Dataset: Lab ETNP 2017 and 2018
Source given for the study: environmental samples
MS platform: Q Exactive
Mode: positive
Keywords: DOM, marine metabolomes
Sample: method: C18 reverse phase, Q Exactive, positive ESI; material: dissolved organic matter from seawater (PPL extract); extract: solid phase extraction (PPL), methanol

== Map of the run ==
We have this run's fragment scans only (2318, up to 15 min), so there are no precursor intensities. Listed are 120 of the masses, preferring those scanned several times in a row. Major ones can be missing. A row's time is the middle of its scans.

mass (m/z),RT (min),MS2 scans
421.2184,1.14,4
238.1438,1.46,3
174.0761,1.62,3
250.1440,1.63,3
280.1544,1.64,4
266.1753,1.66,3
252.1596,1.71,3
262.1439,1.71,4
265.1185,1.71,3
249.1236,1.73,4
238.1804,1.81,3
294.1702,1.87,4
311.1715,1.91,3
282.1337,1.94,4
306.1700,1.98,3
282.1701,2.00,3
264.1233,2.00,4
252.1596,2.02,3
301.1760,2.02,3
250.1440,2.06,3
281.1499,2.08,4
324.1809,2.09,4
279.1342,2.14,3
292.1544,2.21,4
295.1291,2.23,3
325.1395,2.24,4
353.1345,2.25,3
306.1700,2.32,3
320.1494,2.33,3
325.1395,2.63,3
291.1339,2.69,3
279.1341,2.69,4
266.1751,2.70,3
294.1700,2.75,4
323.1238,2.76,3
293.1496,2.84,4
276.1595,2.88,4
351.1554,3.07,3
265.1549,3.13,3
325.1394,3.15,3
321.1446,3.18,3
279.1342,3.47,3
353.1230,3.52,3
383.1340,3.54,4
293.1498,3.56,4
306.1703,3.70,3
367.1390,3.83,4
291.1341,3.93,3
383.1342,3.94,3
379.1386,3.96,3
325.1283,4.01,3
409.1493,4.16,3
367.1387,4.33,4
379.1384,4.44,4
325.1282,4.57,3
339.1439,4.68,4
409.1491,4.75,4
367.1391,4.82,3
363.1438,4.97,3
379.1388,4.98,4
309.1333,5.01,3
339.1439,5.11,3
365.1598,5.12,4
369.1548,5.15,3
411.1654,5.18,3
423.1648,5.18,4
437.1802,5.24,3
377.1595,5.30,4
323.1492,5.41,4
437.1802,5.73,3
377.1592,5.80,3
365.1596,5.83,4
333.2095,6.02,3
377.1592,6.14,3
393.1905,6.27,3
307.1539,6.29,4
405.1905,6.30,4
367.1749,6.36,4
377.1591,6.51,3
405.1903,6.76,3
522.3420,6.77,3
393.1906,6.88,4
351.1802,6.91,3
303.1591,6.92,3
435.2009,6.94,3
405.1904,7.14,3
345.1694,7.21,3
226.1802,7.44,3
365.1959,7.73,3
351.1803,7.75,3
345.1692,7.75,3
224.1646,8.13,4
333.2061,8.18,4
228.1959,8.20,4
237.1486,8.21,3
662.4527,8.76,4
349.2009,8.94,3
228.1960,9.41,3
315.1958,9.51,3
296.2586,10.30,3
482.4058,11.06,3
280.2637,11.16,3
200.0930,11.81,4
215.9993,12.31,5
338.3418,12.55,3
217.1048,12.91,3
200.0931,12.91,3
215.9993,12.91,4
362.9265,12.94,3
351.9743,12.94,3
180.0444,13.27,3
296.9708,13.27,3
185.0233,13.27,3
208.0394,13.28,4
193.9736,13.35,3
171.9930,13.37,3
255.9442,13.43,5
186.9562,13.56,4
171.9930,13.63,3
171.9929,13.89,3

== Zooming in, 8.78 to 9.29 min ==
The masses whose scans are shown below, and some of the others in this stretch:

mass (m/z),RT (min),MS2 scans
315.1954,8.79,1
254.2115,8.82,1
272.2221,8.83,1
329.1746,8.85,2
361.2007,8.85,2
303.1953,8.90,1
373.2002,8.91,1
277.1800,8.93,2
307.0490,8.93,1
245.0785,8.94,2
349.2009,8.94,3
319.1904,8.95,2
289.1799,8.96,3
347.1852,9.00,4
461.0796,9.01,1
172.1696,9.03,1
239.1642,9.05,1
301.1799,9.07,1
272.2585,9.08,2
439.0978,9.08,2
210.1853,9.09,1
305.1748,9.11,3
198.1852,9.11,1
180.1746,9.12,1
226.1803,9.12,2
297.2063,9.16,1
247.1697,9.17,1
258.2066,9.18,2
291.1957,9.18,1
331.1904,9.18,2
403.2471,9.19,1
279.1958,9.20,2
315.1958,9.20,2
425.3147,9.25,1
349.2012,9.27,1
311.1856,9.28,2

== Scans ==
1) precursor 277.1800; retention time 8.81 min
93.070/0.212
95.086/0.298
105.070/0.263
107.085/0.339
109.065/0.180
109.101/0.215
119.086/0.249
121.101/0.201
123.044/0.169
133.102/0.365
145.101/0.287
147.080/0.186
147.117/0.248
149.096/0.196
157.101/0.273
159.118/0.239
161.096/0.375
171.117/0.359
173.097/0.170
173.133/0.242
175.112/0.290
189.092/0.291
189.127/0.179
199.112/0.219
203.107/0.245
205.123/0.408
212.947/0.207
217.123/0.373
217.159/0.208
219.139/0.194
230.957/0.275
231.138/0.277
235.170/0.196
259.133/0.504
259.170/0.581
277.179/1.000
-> Composition C17H25O3+; not identified further. (p = 0.99).
Peak assignments: m/z 277.179 precursor | m/z 259.170 C17H23O2+ (H2O lost) | m/z 235.170 C15H23O2+ (C2H2O lost) | m/z 231.138 C15H19O2+ (C2H6O lost) | m/z 219.139 C14H19O2+ (C3H6O lost) | m/z 217.159 C15H21O+ (C2H4O2 lost) | m/z 217.123 C14H17O2+ (C3H8O lost) | m/z 205.123 C13H17O2+ (C4H8O lost) | m/z 203.107 C13H15O2+ (C4H10O lost) | m/z 199.112 C14H15O+ | m/z 189.127 C13H17O+ (C4H8O2 lost) | m/z 189.092 C12H13O2+ (C5H12O lost) | m/z 175.112 C12H15O+ (C5H10O2 lost) | m/z 173.133 C13H17+ (C4H8O3 lost) | m/z 173.097 C12H13O+ (C5H12O2 lost) | m/z 171.117 C13H15+ (C4H10O3 lost) | m/z 161.096 C11H13O+ (C6H12O2 lost) | m/z 159.118 C12H15+ (C5H10O3 lost) | m/z 157.101 C12H13+ (C5H12O3 lost) | m/z 149.096 C10H13O+ (C7H12O2 lost) | m/z 147.117 C11H15+ (C6H10O3 lost) | m/z 147.080 C10H11O+ (C7H14O2 lost) | m/z 145.101 C11H13+ (C6H12O3 lost) | m/z 133.102 C10H13+ (C7H12O3 lost) | m/z 123.044 C7H7O2+ (C10H18O lost) | m/z 121.101 C9H13+ (C8H12O3 lost) | m/z 119.086 C9H11+ (C8H14O3 lost) | m/z 109.101 C8H13+ (C9H12O3 lost) | m/z 109.065 C7H9O+ (C10H16O2 lost) | m/z 107.085 C8H11+ (C9H14O3 lost) | m/z 105.070 C8H9+ (C9H16O3 lost) | m/z 95.086 C7H11+ (C10H14O3 lost) | m/z 93.070 C7H9+ (C10H16O3 lost)

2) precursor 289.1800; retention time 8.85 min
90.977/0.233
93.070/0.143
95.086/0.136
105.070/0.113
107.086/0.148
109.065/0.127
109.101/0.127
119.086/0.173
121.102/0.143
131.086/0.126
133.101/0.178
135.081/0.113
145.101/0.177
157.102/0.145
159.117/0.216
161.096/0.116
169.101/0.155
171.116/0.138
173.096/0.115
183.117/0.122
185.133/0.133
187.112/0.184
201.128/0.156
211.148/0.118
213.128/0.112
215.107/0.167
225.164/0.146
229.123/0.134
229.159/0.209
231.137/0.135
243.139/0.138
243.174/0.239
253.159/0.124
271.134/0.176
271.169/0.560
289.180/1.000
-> Composition C18H25O3+; not identified further. (p = 1.00).
Peak assignments: m/z 289.180 precursor | m/z 271.169 C18H23O2+ (H2O lost) | m/z 253.159 C18H21O+ (2 H2O lost) | m/z 243.174 C17H23O+ (CH2O2 lost) | m/z 243.139 C16H19O2+ (C2H6O lost) | m/z 229.159 C16H21O+ (C2H4O2 lost) | m/z 229.123 C15H17O2+ (C3H8O lost) | m/z 225.164 C17H21+ (CH2O2 + H2O lost) | m/z 215.107 C14H15O2+ (C4H10O lost) | m/z 213.128 C15H17O+ (C3H8O2 lost) | m/z 211.148 C16H19+ (C2H6O3 lost) | m/z 201.128 C14H17O+ (C4H8O2 lost) | m/z 187.112 C13H15O+ (C5H10O2 lost) | m/z 185.133 C14H17+ (C4H8O3 lost) | m/z 183.117 C14H15+ (C4H10O3 lost) | m/z 173.096 C12H13O+ (C6H12O2 lost) | m/z 171.116 C13H15+ (C5H10O3 lost) | m/z 169.101 C13H13+ (C5H12O3 lost) | m/z 161.096 C11H13O+ (C7H12O2 lost) | m/z 159.117 C12H15+ (C6H10O3 lost) | m/z 157.102 C12H13+ (C6H12O3 lost) | m/z 145.101 C11H13+ (C7H12O3 lost) | m/z 135.081 C9H11O+ (C9H14O2 lost) | m/z 133.101 C10H13+ (C8H12O3 lost) | m/z 131.086 C10H11+ (C8H14O3 lost) | m/z 121.102 C9H13+ (C9H12O3 lost) | m/z 119.086 C9H11+ (C9H14O3 lost) | m/z 109.101 C8H13+ (C10H12O3 lost) | m/z 109.065 C7H9O+ (C11H16O2 lost) | m/z 107.086 C8H11+ (C10H14O3 lost) | m/z 105.070 C8H9+ (C10H16O3 lost) | m/z 95.086 C7H11+ (C11H14O3 lost) | m/z 93.070 C7H9+ (C11H16O3 lost)
Chance of each structure for C18H24O3 [M+H]+: CC(=O)C=CC=C(C)C=CC1=C(C)C(=O)C(O)CC1(C)C: 0.10 | CC12CCC3C(CCC45CC(=O)CCC34O5)C1CCC2=O: 0.03 | Hynapene B, CC1=C(C=CC=CC(=O)O)C2C(C)CC(C)CC2CC1=O: 0.03 | other: 0.84

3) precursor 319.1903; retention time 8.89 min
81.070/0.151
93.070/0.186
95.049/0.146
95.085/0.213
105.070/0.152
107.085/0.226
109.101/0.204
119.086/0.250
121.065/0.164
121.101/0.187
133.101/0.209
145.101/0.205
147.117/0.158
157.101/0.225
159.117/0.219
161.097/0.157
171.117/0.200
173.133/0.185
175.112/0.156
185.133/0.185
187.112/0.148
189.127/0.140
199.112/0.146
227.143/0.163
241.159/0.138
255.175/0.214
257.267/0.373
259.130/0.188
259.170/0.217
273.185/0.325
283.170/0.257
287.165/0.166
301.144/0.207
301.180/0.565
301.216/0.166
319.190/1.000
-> Composition C19H27O4+; not identified further. (p = 1.00).
Peak assignments: m/z 319.190 precursor | m/z 301.180 C19H25O3+ (H2O lost) | m/z 287.165 C18H23O3+ (CH4O lost) | m/z 283.170 C19H23O2+ (2 H2O lost) | m/z 273.185 C18H25O2+ (CH2O2 lost) | m/z 259.170 C17H23O2+ (C2H4O2 lost) | m/z 255.175 C18H23O+ (CH2O2 + H2O lost) | m/z 241.159 C17H21O+ (C2H6O3 lost) | m/z 227.143 C16H19O+ (C3H8O3 lost) | m/z 199.112 C14H15O+ (C5H12O3 lost) | m/z 189.127 C13H17O+ (C6H10O3 lost) | m/z 187.112 C13H15O+ (C6H12O3 lost) | m/z 185.133 C14H17+ (C5H10O4 lost) | m/z 175.112 C12H15O+ (C7H12O3 lost) | m/z 173.133 C13H17+ (C6H10O4 lost) | m/z 171.117 C13H15+ (C6H12O4 lost) | m/z 161.097 C11H13O+ (C8H14O3 lost) | m/z 159.117 C12H15+ (C7H12O4 lost) | m/z 157.101 C12H13+ (C7H14O4 lost) | m/z 147.117 C11H15+ (C8H12O4 lost) | m/z 145.101 C11H13+ (C8H14O4 lost) | m/z 133.101 C10H13+ (C9H14O4 lost) | m/z 121.101 C9H13+ (C10H14O4 lost) | m/z 121.065 C8H9O+ (C11H18O3 lost) | m/z 119.086 C9H11+ | m/z 109.101 C8H13+ | m/z 107.085 C8H11+ | m/z 105.070 C8H9+ | m/z 95.085 C7H11+ | m/z 95.049 C6H7O+ | m/z 93.070 C7H9+ | m/z 81.070 C6H9+

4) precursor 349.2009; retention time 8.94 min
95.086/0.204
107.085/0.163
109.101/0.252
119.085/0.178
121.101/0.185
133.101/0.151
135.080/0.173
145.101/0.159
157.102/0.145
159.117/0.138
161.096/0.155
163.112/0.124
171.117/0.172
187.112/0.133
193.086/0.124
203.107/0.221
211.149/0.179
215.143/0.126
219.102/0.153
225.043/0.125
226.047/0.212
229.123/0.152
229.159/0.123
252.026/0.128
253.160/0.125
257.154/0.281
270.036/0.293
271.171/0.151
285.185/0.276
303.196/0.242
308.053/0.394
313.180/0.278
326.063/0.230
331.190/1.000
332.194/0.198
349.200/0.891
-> C20H29O5+; most likely C20H28O5 as [M+H]+. No structure assigned. (p = 0.91).
Peak assignments: m/z 349.200 precursor | m/z 331.190 C20H27O4+ (H2O lost) | m/z 313.180 C20H25O3+ (2 H2O lost) | m/z 303.196 C19H27O3+ (CH2O2 lost) | m/z 285.185 C19H25O2+ (CH2O2 + H2O lost) | m/z 257.154 C17H21O2+ (C3H8O3 lost) | m/z 253.160 C18H21O+ | m/z 229.159 C16H21O+ (C4H8O4 lost) | m/z 229.123 C15H17O2+ (C5H12O3 lost) | m/z 219.102 C13H15O3+ (C7H14O2 lost) | m/z 215.143 C15H19O+ (C5H10O4 lost) | m/z 211.149 C16H19+ (C4H10O5 lost) | m/z 203.107 C13H15O2+ (C7H14O3 lost) | m/z 193.086 C11H13O3+ (C9H16O2 lost) | m/z 187.112 C13H15O+ (C7H14O4 lost) | m/z 171.117 C13H15+ (C7H14O5 lost) | m/z 163.112 C11H15O+ (C9H14O4 lost) | m/z 161.096 C11H13O+ (C9H16O4 lost) | m/z 159.117 C12H15+ (C8H14O5 lost) | m/z 157.102 C12H13+ (C8H16O5 lost) | m/z 145.101 C11H13+ | m/z 135.080 C9H11O+ | m/z 133.101 C10H13+ | m/z 121.101 C9H13+ | m/z 119.085 C9H11+ | m/z 109.101 C8H13+ | m/z 107.085 C8H11+ | m/z 95.086 C7H11+

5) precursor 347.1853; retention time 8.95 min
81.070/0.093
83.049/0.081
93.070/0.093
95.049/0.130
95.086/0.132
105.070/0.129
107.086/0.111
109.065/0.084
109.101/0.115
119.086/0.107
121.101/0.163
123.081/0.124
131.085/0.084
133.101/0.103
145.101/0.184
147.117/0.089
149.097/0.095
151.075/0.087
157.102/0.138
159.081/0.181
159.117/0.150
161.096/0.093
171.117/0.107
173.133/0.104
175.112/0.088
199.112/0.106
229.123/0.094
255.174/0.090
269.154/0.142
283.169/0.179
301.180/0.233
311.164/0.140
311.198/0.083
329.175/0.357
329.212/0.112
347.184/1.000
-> Composition C20H27O5+; not identified further. (p = 1.00).
Peak assignments: m/z 347.184 precursor | m/z 329.175 C20H25O4+ (H2O lost) | m/z 311.164 C20H23O3+ (2 H2O lost) | m/z 301.180 C19H25O3+ (CH2O2 lost) | m/z 283.169 C19H23O2+ (CH2O2 + H2O lost) | m/z 269.154 C18H21O2+ (C2H6O3 lost) | m/z 255.174 C18H23O+ (C2H4O4 lost) | m/z 229.123 C15H17O2+ (C5H10O3 lost) | m/z 199.112 C14H15O+ (C6H12O4 lost) | m/z 175.112 C12H15O+ (C8H12O4 lost) | m/z 173.133 C13H17+ (C7H10O5 lost) | m/z 171.117 C13H15+ (C7H12O5 lost) | m/z 161.096 C11H13O+ (C9H14O4 lost) | m/z 159.117 C12H15+ (C8H12O5 lost) | m/z 159.081 C11H11O+ (C9H16O4 lost) | m/z 157.102 C12H13+ (C8H14O5 lost) | m/z 151.075 C9H11O2+ (C11H16O3 lost) | m/z 149.097 C10H13O+ (C10H14O4 lost) | m/z 147.117 C11H15+ | m/z 145.101 C11H13+ | m/z 133.101 C10H13+ | m/z 131.085 C10H11+ | m/z 123.081 C8H11O+ | m/z 121.101 C9H13+ | m/z 119.086 C9H11+ | m/z 109.101 C8H13+ | m/z 109.065 C7H9O+ | m/z 107.086 C8H11+ | m/z 105.070 C8H9+ | m/z 95.086 C7H11+ | m/z 95.049 C6H7O+ | m/z 93.070 C7H9+ | m/z 83.049 C5H7O+ | m/z 81.070 C6H9+

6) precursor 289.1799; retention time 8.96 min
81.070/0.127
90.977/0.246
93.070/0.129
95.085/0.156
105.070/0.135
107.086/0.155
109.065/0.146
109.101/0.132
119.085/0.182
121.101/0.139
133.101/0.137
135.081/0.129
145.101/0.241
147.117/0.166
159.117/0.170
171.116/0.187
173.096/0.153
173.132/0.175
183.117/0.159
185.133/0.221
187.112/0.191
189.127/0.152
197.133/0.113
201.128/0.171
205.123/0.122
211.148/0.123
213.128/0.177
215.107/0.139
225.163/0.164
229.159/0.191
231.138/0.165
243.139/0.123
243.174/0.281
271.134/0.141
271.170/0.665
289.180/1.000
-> Composition C18H25O3+; not identified further. (p = 0.98).
Peak assignments: m/z 289.180 precursor | m/z 271.170 C18H23O2+ (H2O lost) | m/z 243.174 C17H23O+ (CH2O2 lost) | m/z 243.139 C16H19O2+ (C2H6O lost) | m/z 231.138 C15H19O2+ (C3H6O lost) | m/z 229.159 C16H21O+ (C2H4O2 lost) | m/z 225.163 C17H21+ (CH2O2 + H2O lost) | m/z 215.107 C14H15O2+ (C4H10O lost) | m/z 213.128 C15H17O+ (C3H8O2 lost) | m/z 211.148 C16H19+ (C2H6O3 lost) | m/z 205.123 C13H17O2+ (C5H8O lost) | m/z 201.128 C14H17O+ (C4H8O2 lost) | m/z 197.133 C15H17+ (C3H8O3 lost) | m/z 189.127 C13H17O+ (C5H8O2 lost) | m/z 187.112 C13H15O+ (C5H10O2 lost) | m/z 185.133 C14H17+ (C4H8O3 lost) | m/z 183.117 C14H15+ (C4H10O3 lost) | m/z 173.132 C13H17+ (C5H8O3 lost) | m/z 173.096 C12H13O+ (C6H12O2 lost) | m/z 171.116 C13H15+ (C5H10O3 lost) | m/z 159.117 C12H15+ (C6H10O3 lost) | m/z 147.117 C11H15+ (C7H10O3 lost) | m/z 145.101 C11H13+ (C7H12O3 lost) | m/z 135.081 C9H11O+ (C9H14O2 lost) | m/z 133.101 C10H13+ (C8H12O3 lost) | m/z 121.101 C9H13+ (C9H12O3 lost) | m/z 119.085 C9H11+ (C9H14O3 lost) | m/z 109.101 C8H13+ (C10H12O3 lost) | m/z 109.065 C7H9O+ (C11H16O2 lost) | m/z 107.086 C8H11+ (C10H14O3 lost) | m/z 105.070 C8H9+ (C10H16O3 lost) | m/z 95.085 C7H11+ (C11H14O3 lost) | m/z 93.070 C7H9+ (C11H16O3 lost) | m/z 81.070 C6H9+
Chance of each structure for C18H24O3 [M+H]+: CC(=O)C=CC=C(C)C=CC1=C(C)C(=O)C(O)CC1(C)C: 0.15 | CC(C=CC1(O)C(C)=C(C2CC2)C(=O)CC1(C)C)=CC=O: 0.08 | other: 0.77

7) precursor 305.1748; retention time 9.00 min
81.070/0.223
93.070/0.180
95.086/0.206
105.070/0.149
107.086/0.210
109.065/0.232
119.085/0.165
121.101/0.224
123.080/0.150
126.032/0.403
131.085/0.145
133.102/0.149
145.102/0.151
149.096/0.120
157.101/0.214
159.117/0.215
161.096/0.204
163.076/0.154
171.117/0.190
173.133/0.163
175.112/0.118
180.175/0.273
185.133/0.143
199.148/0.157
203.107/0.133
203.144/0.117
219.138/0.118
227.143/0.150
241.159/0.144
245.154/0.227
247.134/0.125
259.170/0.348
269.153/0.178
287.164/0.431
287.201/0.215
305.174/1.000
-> Composition C18H25O4+; not identified further. (p = 1.00).
Peak assignments: m/z 305.174 precursor | m/z 287.164 C18H23O3+ (H2O lost) | m/z 269.153 C18H21O2+ (2 H2O lost) | m/z 259.170 C17H23O2+ (CH2O2 lost) | m/z 247.134 C15H19O3+ (C3H6O lost) | m/z 245.154 C16H21O2+ (C2H4O2 lost) | m/z 241.159 C17H21O+ (CH2O2 + H2O lost) | m/z 227.143 C16H19O+ (C2H6O3 lost) | m/z 219.138 C14H19O2+ (C4H6O2 lost) | m/z 203.144 C14H19O+ (C4H6O3 lost) | m/z 203.107 C13H15O2+ (C5H10O2 lost) | m/z 199.148 C15H19+ (C3H6O4 lost) | m/z 185.133 C14H17+ (C4H8O4 lost) | m/z 175.112 C12H15O+ (C6H10O3 lost) | m/z 173.133 C13H17+ (C5H8O4 lost) | m/z 171.117 C13H15+ (C5H10O4 lost) | m/z 163.076 C10H11O2+ (C8H14O2 lost) | m/z 161.096 C11H13O+ (C7H12O3 lost) | m/z 159.117 C12H15+ (C6H10O4 lost) | m/z 157.101 C12H13+ (C6H12O4 lost) | m/z 149.096 C10H13O+ (C8H12O3 lost) | m/z 145.102 C11H13+ (C7H12O4 lost) | m/z 133.102 C10H13+ (C8H12O4 lost) | m/z 131.085 C10H11+ (C8H14O4 lost) | m/z 126.032 C6H6O3+• | m/z 123.080 C8H11O+ (C10H14O3 lost) | m/z 121.101 C9H13+ (C9H12O4 lost) | m/z 119.085 C9H11+ (C9H14O4 lost) | m/z 109.065 C7H9O+ (C11H16O3 lost) | m/z 107.086 C8H11+ (C10H14O4 lost) | m/z 105.070 C8H9+ | m/z 95.086 C7H11+ | m/z 93.070 C7H9+ | m/z 81.070 C6H9+

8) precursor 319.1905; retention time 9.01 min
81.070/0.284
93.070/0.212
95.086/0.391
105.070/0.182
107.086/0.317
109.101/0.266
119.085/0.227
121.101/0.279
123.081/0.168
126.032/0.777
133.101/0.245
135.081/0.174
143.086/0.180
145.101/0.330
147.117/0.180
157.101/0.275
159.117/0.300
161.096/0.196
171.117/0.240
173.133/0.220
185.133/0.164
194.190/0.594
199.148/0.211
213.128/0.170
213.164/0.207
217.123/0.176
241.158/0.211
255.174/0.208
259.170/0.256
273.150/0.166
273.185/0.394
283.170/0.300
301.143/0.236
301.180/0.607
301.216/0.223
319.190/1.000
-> Composition C19H27O4+; not identified further. (p = 1.00).
Peak assignments: m/z 319.190 precursor | m/z 301.180 C19H25O3+ (H2O lost) | m/z 283.170 C19H23O2+ (2 H2O lost) | m/z 273.185 C18H25O2+ (CH2O2 lost) | m/z 273.150 C17H21O3+ (C2H6O lost) | m/z 259.170 C17H23O2+ (C2H4O2 lost) | m/z 255.174 C18H23O+ (CH2O2 + H2O lost) | m/z 241.158 C17H21O+ (C2H6O3 lost) | m/z 217.123 C14H17O2+ (C5H10O2 lost) | m/z 213.164 C16H21+ (C3H6O4 lost) | m/z 213.128 C15H17O+ (C4H10O3 lost) | m/z 199.148 C15H19+ (C4H8O4 lost) | m/z 185.133 C14H17+ (C5H10O4 lost) | m/z 173.133 C13H17+ (C6H10O4 lost) | m/z 171.117 C13H15+ (C6H12O4 lost) | m/z 161.096 C11H13O+ (C8H14O3 lost) | m/z 159.117 C12H15+ (C7H12O4 lost) | m/z 157.101 C12H13+ (C7H14O4 lost) | m/z 147.117 C11H15+ (C8H12O4 lost) | m/z 145.101 C11H13+ (C8H14O4 lost) | m/z 143.086 C11H11+ (C8H16O4 lost) | m/z 135.081 C9H11O+ (C10H16O3 lost) | m/z 133.101 C10H13+ (C9H14O4 lost) | m/z 126.032 C6H6O3+• | m/z 123.081 C8H11O+ (C11H16O3 lost) | m/z 121.101 C9H13+ (C10H14O4 lost) | m/z 119.085 C9H11+ | m/z 109.101 C8H13+ | m/z 107.086 C8H11+ | m/z 105.070 C8H9+ | m/z 95.086 C7H11+ | m/z 93.070 C7H9+ | m/z 81.070 C6H9+

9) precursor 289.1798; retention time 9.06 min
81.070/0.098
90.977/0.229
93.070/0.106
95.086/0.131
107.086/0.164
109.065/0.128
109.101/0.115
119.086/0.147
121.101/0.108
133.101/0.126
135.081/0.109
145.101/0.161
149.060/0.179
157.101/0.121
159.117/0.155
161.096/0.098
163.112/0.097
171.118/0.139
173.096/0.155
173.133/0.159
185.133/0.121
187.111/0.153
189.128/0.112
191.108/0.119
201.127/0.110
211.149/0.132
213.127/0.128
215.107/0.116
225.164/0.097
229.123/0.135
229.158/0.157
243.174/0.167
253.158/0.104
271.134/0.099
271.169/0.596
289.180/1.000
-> Composition C18H25O3+; not identified further. (p = 0.99).
Peak assignments: m/z 289.180 precursor | m/z 271.169 C18H23O2+ (H2O lost) | m/z 253.158 C18H21O+ (2 H2O lost) | m/z 243.174 C17H23O+ (CH2O2 lost) | m/z 229.158 C16H21O+ (C2H4O2 lost) | m/z 229.123 C15H17O2+ (C3H8O lost) | m/z 225.164 C17H21+ (CH2O2 + H2O lost) | m/z 215.107 C14H15O2+ (C4H10O lost) | m/z 213.127 C15H17O+ (C3H8O2 lost) | m/z 211.149 C16H19+ (C2H6O3 lost) | m/z 201.127 C14H17O+ (C4H8O2 lost) | m/z 191.108 C12H15O2+ (C6H10O lost) | m/z 189.128 C13H17O+ (C5H8O2 lost) | m/z 187.111 C13H15O+ (C5H10O2 lost) | m/z 185.133 C14H17+ (C4H8O3 lost) | m/z 173.133 C13H17+ (C5H8O3 lost) | m/z 173.096 C12H13O+ (C6H12O2 lost) | m/z 171.118 C13H15+ (C5H10O3 lost) | m/z 163.112 C11H15O+ (C7H10O2 lost) | m/z 161.096 C11H13O+ (C7H12O2 lost) | m/z 159.117 C12H15+ (C6H10O3 lost) | m/z 157.101 C12H13+ (C6H12O3 lost) | m/z 149.060 C9H9O2+ (C9H16O lost) | m/z 145.101 C11H13+ (C7H12O3 lost) | m/z 135.081 C9H11O+ (C9H14O2 lost) | m/z 133.101 C10H13+ (C8H12O3 lost) | m/z 121.101 C9H13+ (C9H12O3 lost) | m/z 119.086 C9H11+ (C9H14O3 lost) | m/z 109.101 C8H13+ (C10H12O3 lost) | m/z 109.065 C7H9O+ (C11H16O2 lost) | m/z 107.086 C8H11+ (C10H14O3 lost) | m/z 95.086 C7H11+ (C11H14O3 lost) | m/z 93.070 C7H9+ (C11H16O3 lost) | m/z 81.070 C6H9+

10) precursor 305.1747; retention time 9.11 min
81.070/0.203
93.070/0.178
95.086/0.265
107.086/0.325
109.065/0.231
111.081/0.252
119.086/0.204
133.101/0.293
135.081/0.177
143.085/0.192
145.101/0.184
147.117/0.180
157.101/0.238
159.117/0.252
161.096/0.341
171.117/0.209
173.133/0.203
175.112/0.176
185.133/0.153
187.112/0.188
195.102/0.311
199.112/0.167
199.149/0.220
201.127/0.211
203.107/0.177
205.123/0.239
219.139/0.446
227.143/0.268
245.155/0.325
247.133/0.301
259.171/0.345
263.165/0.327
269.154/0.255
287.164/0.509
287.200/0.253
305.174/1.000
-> Composition C18H25O4+; not identified further. (p = 0.99).
Peak assignments: m/z 305.174 precursor | m/z 287.164 C18H23O3+ (H2O lost) | m/z 269.154 C18H21O2+ (2 H2O lost) | m/z 247.133 C15H19O3+ (C3H6O lost) | m/z 245.155 C16H21O2+ (C2H4O2 lost) | m/z 227.143 C16H19O+ (C2H6O3 lost) | m/z 219.139 C14H19O2+ (C4H6O2 lost) | m/z 205.123 C13H17O2+ (C5H8O2 lost) | m/z 203.107 C13H15O2+ (C5H10O2 lost) | m/z 201.127 C14H17O+ (C4H8O3 lost) | m/z 199.149 C15H19+ (C3H6O4 lost) | m/z 199.112 C14H15O+ (C4H10O3 lost) | m/z 195.102 C11H15O3+ (C7H10O lost) | m/z 187.112 C13H15O+ (C5H10O3 lost) | m/z 185.133 C14H17+ (C4H8O4 lost) | m/z 175.112 C12H15O+ (C6H10O3 lost) | m/z 173.133 C13H17+ (C5H8O4 lost) | m/z 171.117 C13H15+ (C5H10O4 lost) | m/z 161.096 C11H13O+ (C7H12O3 lost) | m/z 159.117 C12H15+ (C6H10O4 lost) | m/z 157.101 C12H13+ (C6H12O4 lost) | m/z 147.117 C11H15+ (C7H10O4 lost) | m/z 145.101 C11H13+ (C7H12O4 lost) | m/z 143.085 C11H11+ (C7H14O4 lost) | m/z 135.081 C9H11O+ (C9H14O3 lost) | m/z 133.101 C10H13+ (C8H12O4 lost) | m/z 119.086 C9H11+ (C9H14O4 lost) | m/z 111.081 C7H11O+ (C11H14O3 lost) | m/z 109.065 C7H9O+ (C11H16O3 lost) | m/z 107.086 C8H11+ (C10H14O4 lost) | m/z 95.086 C7H11+ | m/z 93.070 C7H9+ | m/z 81.070 C6H9+

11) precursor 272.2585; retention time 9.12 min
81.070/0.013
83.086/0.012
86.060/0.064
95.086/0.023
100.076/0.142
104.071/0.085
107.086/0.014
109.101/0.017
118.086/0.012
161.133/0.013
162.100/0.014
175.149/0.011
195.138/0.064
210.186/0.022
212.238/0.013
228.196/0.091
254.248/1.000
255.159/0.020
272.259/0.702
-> C16H34NO2+; most likely C16H33NO2 as [M+H]+. No structure assigned. (p = 0.78).
Peak assignments: m/z 272.259 precursor | m/z 254.248 C16H32NO+ (H2O lost) | m/z 228.196 C13H26NO2+ (C3H8 lost) | m/z 104.071 C4H10NO2+ (C12H24 lost) | m/z 100.076 C5H10NO+ (C11H24O lost) | m/z 86.060 C4H8NO+ (C12H26O lost)
Chance of each structure for C16H33NO2 [M+H]+: CCCCCCCCCCCCN1CCOC(O)C1 (in silico): 0.11 | other: 0.89

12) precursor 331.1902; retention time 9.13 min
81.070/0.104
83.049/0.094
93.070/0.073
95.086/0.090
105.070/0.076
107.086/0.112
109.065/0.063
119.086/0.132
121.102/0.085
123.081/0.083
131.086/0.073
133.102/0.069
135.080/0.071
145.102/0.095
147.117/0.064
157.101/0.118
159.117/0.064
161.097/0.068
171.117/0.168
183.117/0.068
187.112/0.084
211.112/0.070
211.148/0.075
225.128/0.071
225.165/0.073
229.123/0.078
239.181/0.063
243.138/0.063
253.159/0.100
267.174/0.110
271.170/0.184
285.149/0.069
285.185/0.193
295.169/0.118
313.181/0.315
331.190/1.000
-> Composition C20H27O4+; not identified further. (p = 1.00).
Peak assignments: m/z 331.190 precursor | m/z 313.181 C20H25O3+ (H2O lost) | m/z 295.169 C20H23O2+ (2 H2O lost) | m/z 285.185 C19H25O2+ (CH2O2 lost) | m/z 285.149 C18H21O3+ (C2H6O lost) | m/z 271.170 C18H23O2+ (C2H4O2 lost) | m/z 267.174 C19H23O+ (CH2O2 + H2O lost) | m/z 253.159 C18H21O+ (C2H6O3 lost) | m/z 243.138 C16H19O2+ (C4H8O2 lost) | m/z 229.123 C15H17O2+ (C5H10O2 lost) | m/z 225.165 C17H21+ (C3H6O4 lost) | m/z 225.128 C16H17O+ (C4H10O3 lost) | m/z 211.148 C16H19+ (C4H8O4 lost) | m/z 211.112 C15H15O+ (C5H12O3 lost) | m/z 187.112 C13H15O+ (C7H12O3 lost) | m/z 183.117 C14H15+ (C6H12O4 lost) | m/z 171.117 C13H15+ (C7H12O4 lost) | m/z 161.097 C11H13O+ (C9H14O3 lost) | m/z 159.117 C12H15+ (C8H12O4 lost) | m/z 157.101 C12H13+ (C8H14O4 lost) | m/z 147.117 C11H15+ (C9H12O4 lost) | m/z 145.102 C11H13+ (C9H14O4 lost) | m/z 135.080 C9H11O+ (C11H16O3 lost) | m/z 133.102 C10H13+ (C10H14O4 lost) | m/z 131.086 C10H11+ | m/z 123.081 C8H11O+ | m/z 121.102 C9H13+ | m/z 119.086 C9H11+ | m/z 109.065 C7H9O+ | m/z 107.086 C8H11+ | m/z 105.070 C8H9+ | m/z 95.086 C7H11+ | m/z 93.070 C7H9+ | m/z 83.049 C5H7O+ | m/z 81.070 C6H9+

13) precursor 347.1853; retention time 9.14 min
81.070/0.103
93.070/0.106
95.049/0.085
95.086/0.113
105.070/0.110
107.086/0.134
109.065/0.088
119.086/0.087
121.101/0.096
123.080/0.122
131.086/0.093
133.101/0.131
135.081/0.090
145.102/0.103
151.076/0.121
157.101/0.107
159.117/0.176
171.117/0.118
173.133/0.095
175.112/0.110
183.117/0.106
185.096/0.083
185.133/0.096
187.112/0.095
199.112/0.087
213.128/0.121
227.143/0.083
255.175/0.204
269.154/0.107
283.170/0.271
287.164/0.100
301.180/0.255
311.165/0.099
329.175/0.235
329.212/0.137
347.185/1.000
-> Composition C20H27O5+; not identified further. (p = 1.00).
Peak assignments: m/z 347.185 precursor | m/z 329.175 C20H25O4+ (H2O lost) | m/z 311.165 C20H23O3+ (2 H2O lost) | m/z 301.180 C19H25O3+ (CH2O2 lost) | m/z 287.164 C18H23O3+ (C2H4O2 lost) | m/z 283.170 C19H23O2+ (CH2O2 + H2O lost) | m/z 269.154 C18H21O2+ (C2H6O3 lost) | m/z 255.175 C18H23O+ (C2H4O4 lost) | m/z 227.143 C16H19O+ (C4H8O4 lost) | m/z 213.128 C15H17O+ (C5H10O4 lost) | m/z 199.112 C14H15O+ (C6H12O4 lost) | m/z 187.112 C13H15O+ (C7H12O4 lost) | m/z 185.133 C14H17+ (C6H10O5 lost) | m/z 185.096 C13H13O+ (C7H14O4 lost) | m/z 183.117 C14H15+ (C6H12O5 lost) | m/z 175.112 C12H15O+ (C8H12O4 lost) | m/z 173.133 C13H17+ (C7H10O5 lost) | m/z 171.117 C13H15+ (C7H12O5 lost) | m/z 159.117 C12H15+ (C8H12O5 lost) | m/z 157.101 C12H13+ (C8H14O5 lost) | m/z 151.076 C9H11O2+ (C11H16O3 lost) | m/z 145.102 C11H13+ | m/z 135.081 C9H11O+ | m/z 133.101 C10H13+ | m/z 131.086 C10H11+ | m/z 123.080 C8H11O+ | m/z 121.101 C9H13+ | m/z 119.086 C9H11+ | m/z 109.065 C7H9O+ | m/z 107.086 C8H11+ | m/z 105.070 C8H9+ | m/z 95.086 C7H11+ | m/z 95.049 C6H7O+ | m/z 93.070 C7H9+ | m/z 81.070 C6H9+

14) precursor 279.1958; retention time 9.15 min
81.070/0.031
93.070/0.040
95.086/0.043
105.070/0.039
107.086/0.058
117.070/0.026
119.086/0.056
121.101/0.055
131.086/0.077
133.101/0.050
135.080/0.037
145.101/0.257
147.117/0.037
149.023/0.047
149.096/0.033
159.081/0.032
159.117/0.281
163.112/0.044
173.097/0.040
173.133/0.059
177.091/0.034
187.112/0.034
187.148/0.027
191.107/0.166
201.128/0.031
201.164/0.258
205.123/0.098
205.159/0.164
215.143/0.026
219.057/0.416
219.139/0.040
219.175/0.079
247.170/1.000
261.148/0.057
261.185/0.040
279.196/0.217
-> Composition C17H27O3+; not identified further. (p = 1.00).
Peak assignments: m/z 279.196 precursor | m/z 247.170 C16H23O2+ (CH4O lost) | m/z 219.175 C15H23O+ (C2H4O2 lost) | m/z 205.159 C14H21O+ (C3H6O2 lost) | m/z 205.123 C13H17O2+ (C4H10O lost) | m/z 201.164 C15H21+ (C2H6O3 lost) | m/z 191.107 C12H15O2+ (C5H12O lost) | m/z 173.133 C13H17+ (C4H10O3 lost) | m/z 163.112 C11H15O+ (C6H12O2 lost) | m/z 159.117 C12H15+ (C5H12O3 lost) | m/z 145.101 C11H13+ (C6H14O3 lost) | m/z 133.101 C10H13+ (C7H14O3 lost) | m/z 131.086 C10H11+ (C7H16O3 lost) | m/z 121.101 C9H13+ (C8H14O3 lost) | m/z 119.086 C9H11+ (C8H16O3 lost) | m/z 107.086 C8H11+ (C9H16O3 lost) | m/z 95.086 C7H11+ (C10H16O3 lost)

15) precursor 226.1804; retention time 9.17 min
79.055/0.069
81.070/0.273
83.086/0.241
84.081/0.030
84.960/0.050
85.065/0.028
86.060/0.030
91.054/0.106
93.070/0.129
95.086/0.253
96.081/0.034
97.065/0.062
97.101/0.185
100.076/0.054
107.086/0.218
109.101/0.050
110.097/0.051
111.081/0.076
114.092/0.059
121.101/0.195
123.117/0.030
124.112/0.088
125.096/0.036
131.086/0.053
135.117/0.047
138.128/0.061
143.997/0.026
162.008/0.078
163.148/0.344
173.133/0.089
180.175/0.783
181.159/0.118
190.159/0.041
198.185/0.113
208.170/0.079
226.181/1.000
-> Level 3: related to the [M+H-H2O]+ ion of Brassylic acid, O=C(O)CCCCCCCCCCCC(=O)O, with +HN -O (-0.9840 Da). That gives C13H24NO2+. Likely change: O replaced by NH (such as acid to amide). The formula is firmer than the structure.
Peak assignments: m/z 226.181 precursor | m/z 208.170 C13H22NO+ (H2O lost) | m/z 190.159 C13H20N+ (2 H2O lost) | m/z 181.159 C12H21O+ (CH3NO lost) | m/z 180.175 C12H22N+ (CH2O2 lost) | m/z 173.133 C13H17+ (2 H2O + NH3 lost) | m/z 163.148 C12H19+ (CH5NO2 lost) | m/z 138.128 C9H16N+ (C4H8O2 lost) | m/z 135.117 C10H15+ (C3H9NO2 lost) | m/z 131.086 C10H11+ | m/z 125.096 C8H13O+ (C5H11NO lost) | m/z 124.112 C8H14N+ (C5H10O2 lost) | m/z 123.117 C9H15+ (C4H9NO2 lost) | m/z 121.101 C9H13+ (C4H11NO2 lost) | m/z 114.092 C6H12NO+ (C7H12O lost) | m/z 111.081 C7H11O+ (C6H13NO lost) | m/z 110.097 C7H12N+ (C6H12O2 lost) | m/z 109.101 C8H13+ (C5H11NO2 lost) | m/z 107.086 C8H11+ (C5H13NO2 lost) | m/z 100.076 C5H10NO+ (C8H14O lost) | m/z 97.101 C7H13+ (C6H11NO2 lost) | m/z 97.065 C6H9O+ (C7H15NO lost) | m/z 96.081 C6H10N+ (C7H14O2 lost) | m/z 95.086 C7H11+ (C6H13NO2 lost) | m/z 93.070 C7H9+ (C6H15NO2 lost) | m/z 91.054 C7H7+ | m/z 85.065 C5H9O+ (C8H15NO lost) | m/z 84.081 C5H10N+ (C8H14O2 lost) | m/z 83.086 C6H11+ (C7H13NO2 lost) | m/z 81.070 C6H9+ (C7H15NO2 lost) | m/z 79.055 C6H7+ (C7H17NO2 lost)

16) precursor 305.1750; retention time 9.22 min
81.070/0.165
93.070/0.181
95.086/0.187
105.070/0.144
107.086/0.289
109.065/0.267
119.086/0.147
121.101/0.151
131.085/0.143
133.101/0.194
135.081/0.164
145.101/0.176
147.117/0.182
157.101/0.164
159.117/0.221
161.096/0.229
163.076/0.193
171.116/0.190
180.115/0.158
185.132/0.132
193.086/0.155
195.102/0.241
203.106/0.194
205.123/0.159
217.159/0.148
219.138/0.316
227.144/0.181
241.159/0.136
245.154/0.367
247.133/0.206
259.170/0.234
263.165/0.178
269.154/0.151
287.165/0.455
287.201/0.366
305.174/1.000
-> Composition C18H25O4+; not identified further. (p = 1.00).
Peak assignments: m/z 305.174 precursor | m/z 287.165 C18H23O3+ (H2O lost) | m/z 269.154 C18H21O2+ (2 H2O lost) | m/z 263.165 C16H23O3+ (C2H2O lost) | m/z 259.170 C17H23O2+ (CH2O2 lost) | m/z 247.133 C15H19O3+ (C3H6O lost) | m/z 245.154 C16H21O2+ (C2H4O2 lost) | m/z 241.159 C17H21O+ (CH2O2 + H2O lost) | m/z 227.144 C16H19O+ (C2H6O3 lost) | m/z 219.138 C14H19O2+ (C4H6O2 lost) | m/z 217.159 C15H21O+ (C3H4O3 lost) | m/z 205.123 C13H17O2+ (C5H8O2 lost) | m/z 203.106 C13H15O2+ (C5H10O2 lost) | m/z 195.102 C11H15O3+ (C7H10O lost) | m/z 193.086 C11H13O3+ (C7H12O lost) | m/z 180.115 C11H16O2+• | m/z 171.116 C13H15+ (C5H10O4 lost) | m/z 163.076 C10H11O2+ (C8H14O2 lost) | m/z 161.096 C11H13O+ (C7H12O3 lost) | m/z 159.117 C12H15+ (C6H10O4 lost) | m/z 157.101 C12H13+ (C6H12O4 lost) | m/z 147.117 C11H15+ (C7H10O4 lost) | m/z 145.101 C11H13+ (C7H12O4 lost) | m/z 135.081 C9H11O+ (C9H14O3 lost) | m/z 133.101 C10H13+ (C8H12O4 lost) | m/z 131.085 C10H11+ (C8H14O4 lost) | m/z 121.101 C9H13+ (C9H12O4 lost) | m/z 119.086 C9H11+ (C9H14O4 lost) | m/z 109.065 C7H9O+ (C11H16O3 lost) | m/z 107.086 C8H11+ (C10H14O4 lost) | m/z 105.070 C8H9+ | m/z 95.086 C7H11+ | m/z 93.070 C7H9+ | m/z 81.070 C6H9+

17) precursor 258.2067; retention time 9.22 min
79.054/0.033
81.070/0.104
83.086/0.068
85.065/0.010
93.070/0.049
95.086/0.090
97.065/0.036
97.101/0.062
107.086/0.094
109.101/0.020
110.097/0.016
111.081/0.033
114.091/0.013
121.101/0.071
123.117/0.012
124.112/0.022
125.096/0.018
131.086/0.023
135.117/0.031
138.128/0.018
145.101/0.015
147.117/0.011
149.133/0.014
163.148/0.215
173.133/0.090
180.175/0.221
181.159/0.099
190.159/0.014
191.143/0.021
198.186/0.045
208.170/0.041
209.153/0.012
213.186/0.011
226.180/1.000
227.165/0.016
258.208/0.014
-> C14H28NO3+; most likely C14H27NO3 as [M+H]+. No structure assigned. (p = 0.99).
Peak assignments: m/z 258.208 precursor | m/z 226.180 C13H24NO2+ (CH4O lost) | m/z 208.170 C13H22NO+ | m/z 198.186 C12H24NO+ (C2H4O2 lost) | m/z 181.159 C12H21O+ (C2H7NO2 lost) | m/z 180.175 C12H22N+ (C2H6O3 lost) | m/z 173.133 C13H17+ | m/z 163.148 C12H19+ | m/z 121.101 C9H13+ | m/z 107.086 C8H11+ | m/z 97.101 C7H13+ (C7H15NO3 lost) | m/z 95.086 C7H11+ (C7H17NO3 lost) | m/z 93.070 C7H9+ | m/z 83.086 C6H11+ (C8H17NO3 lost) | m/z 81.070 C6H9+ (C8H19NO3 lost)
Chance of each structure for C14H27NO3 [M+H]+: COC(=O)CCCCCCCCCCCC(N)=O (in silico): 0.09 | 14-amino-14-oxotetradecanoic acid, NC(=O)CCCCCCCCCCCCC(=O)O (in silico): 0.03 | other: 0.88

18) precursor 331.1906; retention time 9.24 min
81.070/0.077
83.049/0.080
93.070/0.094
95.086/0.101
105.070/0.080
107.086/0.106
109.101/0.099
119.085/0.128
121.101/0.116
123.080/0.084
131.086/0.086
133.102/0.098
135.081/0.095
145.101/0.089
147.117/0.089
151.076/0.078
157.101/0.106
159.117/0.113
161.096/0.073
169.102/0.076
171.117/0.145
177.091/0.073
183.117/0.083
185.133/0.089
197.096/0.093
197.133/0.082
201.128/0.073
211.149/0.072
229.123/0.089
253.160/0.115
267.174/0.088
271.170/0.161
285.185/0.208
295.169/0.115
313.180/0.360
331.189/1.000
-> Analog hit: 3,8,12,16-tetramethyl-7,18-dioxatricyclo[13.3.0.06,8]octadeca-2,11,15-trien-17-one | CC1=CCCC2(C)OC2CCC(C)=CC2OC(=O)C(C)=C2CC1 | [M+H]+ | delta +13.9793 | +O -H2. Ion C20H27O4+, neutral C20H26O4. The scaffold is a hypothesis.
Peak assignments: m/z 331.189 precursor | m/z 313.180 C20H25O3+ (H2O lost) | m/z 295.169 C20H23O2+ (2 H2O lost) | m/z 285.185 C19H25O2+ (CH2O2 lost) | m/z 271.170 C18H23O2+ (C2H4O2 lost) | m/z 267.174 C19H23O+ (CH2O2 + H2O lost) | m/z 211.149 C16H19+ (C4H8O4 lost) | m/z 201.128 C14H17O+ (C6H10O3 lost) | m/z 197.133 C15H17+ (C5H10O4 lost) | m/z 197.096 C14H13O+ (C6H14O3 lost) | m/z 185.133 C14H17+ (C6H10O4 lost) | m/z 183.117 C14H15+ (C6H12O4 lost) | m/z 177.091 C11H13O2+ (C9H14O2 lost) | m/z 171.117 C13H15+ (C7H12O4 lost) | m/z 161.096 C11H13O+ (C9H14O3 lost) | m/z 159.117 C12H15+ (C8H12O4 lost) | m/z 157.101 C12H13+ (C8H14O4 lost) | m/z 147.117 C11H15+ (C9H12O4 lost) | m/z 145.101 C11H13+ (C9H14O4 lost) | m/z 135.081 C9H11O+ (C11H16O3 lost) | m/z 133.102 C10H13+ (C10H14O4 lost) | m/z 131.086 C10H11+ | m/z 123.080 C8H11O+ | m/z 121.101 C9H13+ | m/z 119.085 C9H11+ | m/z 109.101 C8H13+ | m/z 107.086 C8H11+ | m/z 105.070 C8H9+ | m/z 95.086 C7H11+ | m/z 93.070 C7H9+ | m/z 83.049 C5H7O+ | m/z 81.070 C6H9+

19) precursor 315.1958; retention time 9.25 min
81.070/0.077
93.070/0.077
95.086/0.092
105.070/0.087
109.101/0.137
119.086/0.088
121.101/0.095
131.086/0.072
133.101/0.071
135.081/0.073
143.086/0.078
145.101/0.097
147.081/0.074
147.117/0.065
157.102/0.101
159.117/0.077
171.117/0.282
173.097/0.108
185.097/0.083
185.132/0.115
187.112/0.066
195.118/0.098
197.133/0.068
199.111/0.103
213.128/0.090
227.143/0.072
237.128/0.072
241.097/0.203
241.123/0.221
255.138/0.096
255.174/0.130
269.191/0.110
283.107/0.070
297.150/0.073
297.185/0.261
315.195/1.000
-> Composition C20H27O3+; not identified further. (p = 1.00).
Peak assignments: m/z 315.195 precursor | m/z 297.185 C20H25O2+ (H2O lost) | m/z 269.191 C19H25O+ (CH2O2 lost) | m/z 255.174 C18H23O+ (C2H4O2 lost) | m/z 255.138 C17H19O2+ (C3H8O lost) | m/z 241.123 C16H17O2+ (C4H10O lost) | m/z 237.128 C17H17O+ | m/z 227.143 C16H19O+ (C4H8O2 lost) | m/z 213.128 C15H17O+ (C5H10O2 lost) | m/z 199.111 C14H15O+ (C6H12O2 lost) | m/z 197.133 C15H17+ (C5H10O3 lost) | m/z 195.118 C15H15+ (C5H12O3 lost) | m/z 187.112 C13H15O+ (C7H12O2 lost) | m/z 185.132 C14H17+ (C6H10O3 lost) | m/z 185.097 C13H13O+ (C7H14O2 lost) | m/z 173.097 C12H13O+ (C8H14O2 lost) | m/z 171.117 C13H15+ (C7H12O3 lost) | m/z 159.117 C12H15+ (C8H12O3 lost) | m/z 157.102 C12H13+ (C8H14O3 lost) | m/z 147.117 C11H15+ (C9H12O3 lost) | m/z 147.081 C10H11O+ (C10H16O2 lost) | m/z 145.101 C11H13+ (C9H14O3 lost) | m/z 143.086 C11H11+ (C9H16O3 lost) | m/z 135.081 C9H11O+ (C11H16O2 lost) | m/z 133.101 C10H13+ (C10H14O3 lost) | m/z 131.086 C10H11+ (C10H16O3 lost) | m/z 121.101 C9H13+ (C11H14O3 lost) | m/z 119.086 C9H11+ (C11H16O3 lost) | m/z 109.101 C8H13+ | m/z 105.070 C8H9+ | m/z 95.086 C7H11+ | m/z 93.070 C7H9+ | m/z 81.070 C6H9+

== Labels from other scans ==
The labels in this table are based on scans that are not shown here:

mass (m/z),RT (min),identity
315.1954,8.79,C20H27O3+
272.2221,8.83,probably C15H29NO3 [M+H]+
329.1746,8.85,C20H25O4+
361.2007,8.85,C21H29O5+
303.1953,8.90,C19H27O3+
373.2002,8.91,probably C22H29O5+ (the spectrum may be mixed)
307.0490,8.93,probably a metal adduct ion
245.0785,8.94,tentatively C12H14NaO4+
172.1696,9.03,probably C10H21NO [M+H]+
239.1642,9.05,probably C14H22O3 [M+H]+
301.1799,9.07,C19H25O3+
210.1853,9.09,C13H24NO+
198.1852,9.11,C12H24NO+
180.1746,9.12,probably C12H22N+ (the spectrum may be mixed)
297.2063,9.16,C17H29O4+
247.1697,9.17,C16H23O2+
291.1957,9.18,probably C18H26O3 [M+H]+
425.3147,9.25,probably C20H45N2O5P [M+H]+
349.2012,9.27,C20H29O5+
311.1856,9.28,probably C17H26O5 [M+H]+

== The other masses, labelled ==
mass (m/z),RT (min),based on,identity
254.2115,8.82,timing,probably [M+H-H2O]+ of the molecule that gives 272.2221 (C15H29NO3)
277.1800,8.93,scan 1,C17H25O3+
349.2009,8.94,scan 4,probably C20H28O5 [M+H]+
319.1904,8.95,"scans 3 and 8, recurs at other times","C19H27O4+ (perhaps background, or a peak's tail)"
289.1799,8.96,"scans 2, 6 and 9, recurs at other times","C18H25O3+ (perhaps background, or a peak's tail)"
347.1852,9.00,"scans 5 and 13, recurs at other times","C20H27O5+ (perhaps background, or a peak's tail)"
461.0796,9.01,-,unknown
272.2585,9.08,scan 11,probably C16H33NO2 [M+H]+
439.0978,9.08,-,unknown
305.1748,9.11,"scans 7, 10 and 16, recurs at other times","C18H25O4+ (perhaps background, or a peak's tail)"
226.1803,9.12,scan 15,C13H24NO2+
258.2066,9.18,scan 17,probably C14H27NO3 [M+H]+
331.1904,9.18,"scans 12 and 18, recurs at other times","probably C20H26O4 [M+H]+ (perhaps background, or a peak's tail)"
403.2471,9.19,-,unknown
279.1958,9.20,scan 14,C17H27O3+
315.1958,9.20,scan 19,C20H27O3+

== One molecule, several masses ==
- At 8.83 min, 2 masses probably come from one molecule, C15H29NO3: 272.2221 [M+H]+ and 254.2115 [M+H-H2O]+.